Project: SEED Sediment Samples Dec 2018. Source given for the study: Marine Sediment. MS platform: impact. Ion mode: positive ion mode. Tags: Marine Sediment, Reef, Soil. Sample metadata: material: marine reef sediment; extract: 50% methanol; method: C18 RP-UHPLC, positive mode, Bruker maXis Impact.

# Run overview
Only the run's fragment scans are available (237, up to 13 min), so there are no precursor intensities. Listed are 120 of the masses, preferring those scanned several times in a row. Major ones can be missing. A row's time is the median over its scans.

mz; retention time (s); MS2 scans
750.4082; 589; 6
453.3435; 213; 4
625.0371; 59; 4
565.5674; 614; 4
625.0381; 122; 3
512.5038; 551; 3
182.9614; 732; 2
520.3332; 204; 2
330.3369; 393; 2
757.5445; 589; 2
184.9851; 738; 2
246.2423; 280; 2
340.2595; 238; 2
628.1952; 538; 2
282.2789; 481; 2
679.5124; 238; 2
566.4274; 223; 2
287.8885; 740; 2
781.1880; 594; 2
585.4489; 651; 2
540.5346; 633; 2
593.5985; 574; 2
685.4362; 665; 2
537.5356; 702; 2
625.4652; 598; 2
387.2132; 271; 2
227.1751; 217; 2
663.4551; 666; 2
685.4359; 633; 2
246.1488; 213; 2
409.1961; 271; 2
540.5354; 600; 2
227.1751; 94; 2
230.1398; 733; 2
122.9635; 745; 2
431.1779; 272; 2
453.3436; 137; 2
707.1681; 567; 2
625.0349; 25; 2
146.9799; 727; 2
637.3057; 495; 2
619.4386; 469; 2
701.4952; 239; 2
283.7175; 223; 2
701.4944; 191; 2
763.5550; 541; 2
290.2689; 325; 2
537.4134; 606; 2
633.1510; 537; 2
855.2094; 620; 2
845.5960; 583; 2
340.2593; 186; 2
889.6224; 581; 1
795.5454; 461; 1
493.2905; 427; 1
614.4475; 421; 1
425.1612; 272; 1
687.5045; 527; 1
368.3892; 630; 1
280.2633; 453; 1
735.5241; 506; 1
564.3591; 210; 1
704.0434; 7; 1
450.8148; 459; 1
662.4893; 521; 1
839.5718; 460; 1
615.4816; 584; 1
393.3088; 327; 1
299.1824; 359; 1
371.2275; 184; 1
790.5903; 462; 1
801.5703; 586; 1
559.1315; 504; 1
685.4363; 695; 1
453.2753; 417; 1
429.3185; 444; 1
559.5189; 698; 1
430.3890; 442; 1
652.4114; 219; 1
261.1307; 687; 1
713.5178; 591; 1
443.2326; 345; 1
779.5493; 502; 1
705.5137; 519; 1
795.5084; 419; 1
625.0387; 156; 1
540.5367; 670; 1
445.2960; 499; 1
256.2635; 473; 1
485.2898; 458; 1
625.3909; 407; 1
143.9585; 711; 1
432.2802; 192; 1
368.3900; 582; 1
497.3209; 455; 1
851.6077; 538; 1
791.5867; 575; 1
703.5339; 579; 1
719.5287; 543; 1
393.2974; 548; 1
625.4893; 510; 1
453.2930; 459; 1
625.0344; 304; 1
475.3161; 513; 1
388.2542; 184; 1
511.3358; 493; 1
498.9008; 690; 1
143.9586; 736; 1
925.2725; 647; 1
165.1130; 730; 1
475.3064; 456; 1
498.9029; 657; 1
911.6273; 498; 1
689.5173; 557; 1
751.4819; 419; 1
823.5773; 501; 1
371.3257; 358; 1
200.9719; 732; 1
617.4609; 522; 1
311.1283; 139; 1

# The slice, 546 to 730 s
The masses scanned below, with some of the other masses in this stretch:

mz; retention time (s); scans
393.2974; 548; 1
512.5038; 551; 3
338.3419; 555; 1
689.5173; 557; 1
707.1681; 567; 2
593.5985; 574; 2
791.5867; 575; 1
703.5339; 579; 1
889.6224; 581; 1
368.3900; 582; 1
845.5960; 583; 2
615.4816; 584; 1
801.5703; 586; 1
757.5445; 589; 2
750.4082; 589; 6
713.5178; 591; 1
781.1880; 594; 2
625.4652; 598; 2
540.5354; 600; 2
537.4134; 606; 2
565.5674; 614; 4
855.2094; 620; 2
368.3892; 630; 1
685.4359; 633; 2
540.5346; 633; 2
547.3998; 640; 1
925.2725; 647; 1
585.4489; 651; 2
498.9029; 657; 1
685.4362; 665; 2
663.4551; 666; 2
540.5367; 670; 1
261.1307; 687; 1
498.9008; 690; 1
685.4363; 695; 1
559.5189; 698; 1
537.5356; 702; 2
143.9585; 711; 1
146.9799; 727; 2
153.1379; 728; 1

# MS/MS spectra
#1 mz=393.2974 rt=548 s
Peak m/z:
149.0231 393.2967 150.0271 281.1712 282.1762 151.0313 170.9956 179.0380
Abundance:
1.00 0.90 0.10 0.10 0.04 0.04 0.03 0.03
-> Likely formula C22H42O4 ([M+Na]+, ion C22H42NaO4+).

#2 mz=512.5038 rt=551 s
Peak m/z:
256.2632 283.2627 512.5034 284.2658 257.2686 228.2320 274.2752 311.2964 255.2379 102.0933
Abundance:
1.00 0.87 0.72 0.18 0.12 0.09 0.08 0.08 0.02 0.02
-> Composition C32H66NO3+; not identified further. This scan alone may not settle the call.
Peaks: 228.2320: C14H30NO+ | 256.2632: C16H34NO+ | 283.2627: C18H35O2+ | 512.5034: precursor

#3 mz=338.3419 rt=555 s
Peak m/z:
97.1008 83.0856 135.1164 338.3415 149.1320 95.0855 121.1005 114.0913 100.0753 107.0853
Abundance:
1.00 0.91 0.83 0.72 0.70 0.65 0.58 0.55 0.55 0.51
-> Likely formula C22H43NO ([M+H]+, ion C22H44NO+).
Peaks: 83.0856: C6H11+ | 95.0855: C7H11+ | 97.1008: C7H13+ | 100.0753: C5H10NO+ | 107.0853: C8H11+ | 114.0913: C6H12NO+ | 121.1005: C9H13+ | 135.1164: C10H15+ | 149.1320: C11H17+ | 338.3415: precursor

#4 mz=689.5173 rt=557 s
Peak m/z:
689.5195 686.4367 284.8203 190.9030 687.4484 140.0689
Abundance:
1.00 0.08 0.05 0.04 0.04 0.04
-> Likely inorganic or metal-containing ion. This scan alone may not settle the call.

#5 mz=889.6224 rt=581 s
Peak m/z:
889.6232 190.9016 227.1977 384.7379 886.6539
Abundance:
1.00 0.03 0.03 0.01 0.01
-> Best ion formula, uncertain: C46H90NaO14+. This scan alone may not settle the call.

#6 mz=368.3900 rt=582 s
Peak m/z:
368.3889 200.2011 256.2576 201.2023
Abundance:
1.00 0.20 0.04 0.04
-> [M+H]+ of C24H49NO; probably N-dodecyldodecanamide, CCCCCCCCCCCCNC(=O)CCCCCCCCCCC or a near isomer. This scan alone may not settle the call.
Peaks: 200.2011: C12H26NO+ | 368.3889: precursor

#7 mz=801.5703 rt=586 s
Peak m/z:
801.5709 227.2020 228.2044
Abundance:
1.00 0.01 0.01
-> Best ion formula, uncertain: C42H82NaO12+. This ion alone may not settle the call.

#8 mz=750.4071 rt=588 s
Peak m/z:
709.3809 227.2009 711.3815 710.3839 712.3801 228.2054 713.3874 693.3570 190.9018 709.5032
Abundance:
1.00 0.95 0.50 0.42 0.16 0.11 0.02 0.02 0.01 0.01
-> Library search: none. Tentative formulas, best first: C39H60NO13+, score 0.37.

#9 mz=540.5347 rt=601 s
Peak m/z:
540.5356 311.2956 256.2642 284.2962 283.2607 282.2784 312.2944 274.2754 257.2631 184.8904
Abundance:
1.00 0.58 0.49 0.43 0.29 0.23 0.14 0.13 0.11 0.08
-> Composition C34H70NO3+; not identified further. This scan alone may not settle the call.

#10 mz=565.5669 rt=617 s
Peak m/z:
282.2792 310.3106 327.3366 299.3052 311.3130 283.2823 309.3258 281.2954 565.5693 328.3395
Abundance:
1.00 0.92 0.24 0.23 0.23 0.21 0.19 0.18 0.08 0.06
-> [M+H]+ of C36H72N2O2; probably N-[2-(hexadecanoylamino)ethyl]octadecanamide, CCCCCCCCCCCCCCCCCC(=O)NCCNC(=O)CCCCCCCCCCCCCCC or a near isomer. Class: Fatty Acyls.
Peaks: 281.2954: C18H37N2+ | 282.2792: C18H36NO+ | 299.3052: C18H39N2O+ | 309.3258: C20H41N2+ | 310.3106: C20H40NO+ | 327.3366: C20H43N2O+ | 565.5693: precursor

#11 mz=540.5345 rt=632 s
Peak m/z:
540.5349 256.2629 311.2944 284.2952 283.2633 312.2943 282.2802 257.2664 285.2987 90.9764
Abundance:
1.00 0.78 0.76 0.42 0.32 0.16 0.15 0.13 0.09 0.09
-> Composition C34H70NO3+; not identified further. This scan alone may not settle the call.
Peaks: 256.2629: C16H34NO+ | 283.2633: C18H35O2+ | 284.2952: C18H38NO+ | 311.2944: C20H39O2+ | 540.5349: precursor

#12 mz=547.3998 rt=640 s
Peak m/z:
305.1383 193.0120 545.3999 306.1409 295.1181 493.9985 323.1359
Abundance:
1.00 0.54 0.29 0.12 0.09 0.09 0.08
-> Likely formula C33H54O6 ([M+H]+, ion C33H55O6+). Class: Benzene and substituted derivatives.
Peaks: 193.0120: C9H5O5+ | 295.1181: C15H19O6+ | 305.1383: C17H21O5+
Possible structures for C33H54O6 [M+H]+ (probability): Tris(2-ethylhexyl)trimellitate, CCCCC(CC)COC(=O)c1ccc(C(=O)OCC(CC)CCCC)c(C(=O)OCC(CC)CCCC)c1 (0.27) | trioctyl benzene-1,2,4-tricarboxylate, CCCCCCCCOC(=O)c1ccc(C(=O)OCCCCCCCC)c(C(=O)OCCCCCCCC)c1 (0.19) | tris(6-methylheptyl) benzene-1,2,4-tricarboxylate, CC(C)CCCCCOC(=O)c1ccc(C(=O)OCCCCCC(C)C)c(C(=O)OCCCCCC(C)C)c1 (0.05) | trioctan-2-yl benzene-1,2,4-tricarboxylate, CCCCCCC(C)OC(=O)c1ccc(C(=O)OC(C)CCCCCC)c(C(=O)OC(C)CCCCCC)c1 (0.04) | something else (0.45)

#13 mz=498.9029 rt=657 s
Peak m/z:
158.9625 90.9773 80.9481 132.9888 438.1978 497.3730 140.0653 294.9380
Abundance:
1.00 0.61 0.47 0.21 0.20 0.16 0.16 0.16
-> Likely salt cluster ion. This scan alone may not settle the call.

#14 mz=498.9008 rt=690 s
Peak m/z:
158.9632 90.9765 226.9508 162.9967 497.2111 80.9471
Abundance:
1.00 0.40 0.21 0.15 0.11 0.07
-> Likely salt cluster ion.

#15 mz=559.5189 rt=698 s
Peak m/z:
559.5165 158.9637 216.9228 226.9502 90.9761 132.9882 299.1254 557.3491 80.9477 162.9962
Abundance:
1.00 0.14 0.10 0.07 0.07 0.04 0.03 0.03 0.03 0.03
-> Composition C34H68N2NaO2+; not identified further. This ion alone may not settle the call.

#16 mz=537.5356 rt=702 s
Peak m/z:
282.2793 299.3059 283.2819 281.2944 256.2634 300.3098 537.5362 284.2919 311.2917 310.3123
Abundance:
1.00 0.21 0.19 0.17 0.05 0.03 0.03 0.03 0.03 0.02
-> [M+H]+ of C34H68N2O2; a weak lead is N-[2-(hexadecanoylamino)ethyl]hexadecanamide, CCCCCCCCCCCCCCCC(=O)NCCNC(=O)CCCCCCCCCCCCCCC or something close to it.
Peaks: 256.2634: C16H34NO+ | 281.2944: C18H37N2+ | 282.2793: C18H36NO+ | 299.3059: C18H39N2O+ | 537.5362: precursor

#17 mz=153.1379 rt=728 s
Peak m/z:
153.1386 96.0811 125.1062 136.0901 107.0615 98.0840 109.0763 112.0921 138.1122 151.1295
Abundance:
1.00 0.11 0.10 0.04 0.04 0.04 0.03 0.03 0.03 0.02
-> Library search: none. No formula scored well. Losses from the precursor: C2H4 to 125.1062. Fragments with one fitting formula: 109.0763 C6H9N2+, 96.0811 C6H10N+.

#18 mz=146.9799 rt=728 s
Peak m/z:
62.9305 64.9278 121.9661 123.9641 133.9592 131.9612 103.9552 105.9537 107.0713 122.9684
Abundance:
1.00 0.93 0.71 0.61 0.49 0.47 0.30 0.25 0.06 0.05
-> Likely inorganic or metal-containing ion.

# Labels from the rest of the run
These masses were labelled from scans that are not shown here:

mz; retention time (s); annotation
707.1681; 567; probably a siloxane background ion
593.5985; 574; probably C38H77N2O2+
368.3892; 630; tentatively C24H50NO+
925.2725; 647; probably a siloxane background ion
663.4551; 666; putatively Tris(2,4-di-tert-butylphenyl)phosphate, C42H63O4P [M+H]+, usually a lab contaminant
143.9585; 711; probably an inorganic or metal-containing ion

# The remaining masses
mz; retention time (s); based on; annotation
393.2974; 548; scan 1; probably C22H42O4 [M+Na]+
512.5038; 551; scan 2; probably C32H66NO3+
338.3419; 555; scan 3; probably C22H43NO [M+H]+
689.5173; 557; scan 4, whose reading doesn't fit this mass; unassigned
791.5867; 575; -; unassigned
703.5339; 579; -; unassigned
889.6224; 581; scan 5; tentatively C46H90NaO14+
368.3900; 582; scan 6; likely N-dodecyldodecanamide or an isomer, C24H49NO [M+H]+, usually a lab contaminant
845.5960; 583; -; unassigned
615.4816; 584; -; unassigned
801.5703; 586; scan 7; tentatively C42H82NaO12+
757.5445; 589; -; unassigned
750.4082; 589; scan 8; unassigned
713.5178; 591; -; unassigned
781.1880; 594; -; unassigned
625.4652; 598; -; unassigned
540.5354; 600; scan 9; probably C34H70NO3+
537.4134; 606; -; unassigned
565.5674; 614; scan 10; likely N-[2-(hexadecanoylamino)ethyl]octadecanamide or an isomer, C36H72N2O2 [M+H]+, usually a lab contaminant
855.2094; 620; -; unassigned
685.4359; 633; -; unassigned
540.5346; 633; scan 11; probably C34H70NO3+
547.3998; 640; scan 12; probably C33H54O6 [M+H]+
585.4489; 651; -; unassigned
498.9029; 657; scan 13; probably a salt cluster ion
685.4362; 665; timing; probably [M+Na]+ of the molecule that gives 663.4551 (putatively Tris(2,4-di-tert-butylphenyl)phosphate), usually a lab contaminant
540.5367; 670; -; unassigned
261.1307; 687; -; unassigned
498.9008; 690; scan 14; probably a salt cluster ion
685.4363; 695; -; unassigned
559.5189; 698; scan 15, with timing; probably [M+Na]+ of the molecule that gives 537.5356 (tentatively N-[2-(hexadecanoylamino)ethyl]hexadecanamide or an isomer), usually a lab contaminant
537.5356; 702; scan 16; tentatively N-[2-(hexadecanoylamino)ethyl]hexadecanamide or an isomer, C34H68N2O2 [M+H]+, usually a lab contaminant
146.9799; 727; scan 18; probably an inorganic or metal-containing ion
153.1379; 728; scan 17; unassigned

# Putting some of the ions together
- At 666 s, 2 masses probably come from one molecule, putatively Tris(2,4-di-tert-butylphenyl)phosphate (C42H63O4P), usually a lab contaminant: 663.4551 [M+H]+ and 685.4362 [M+Na]+.
- At 702 s, 2 masses probably come from one molecule, tentatively N-[2-(hexadecanoylamino)ethyl]hexadecanamide or an isomer (C34H68N2O2), usually a lab contaminant: 537.5356 [M+H]+ and 559.5189 [M+Na]+.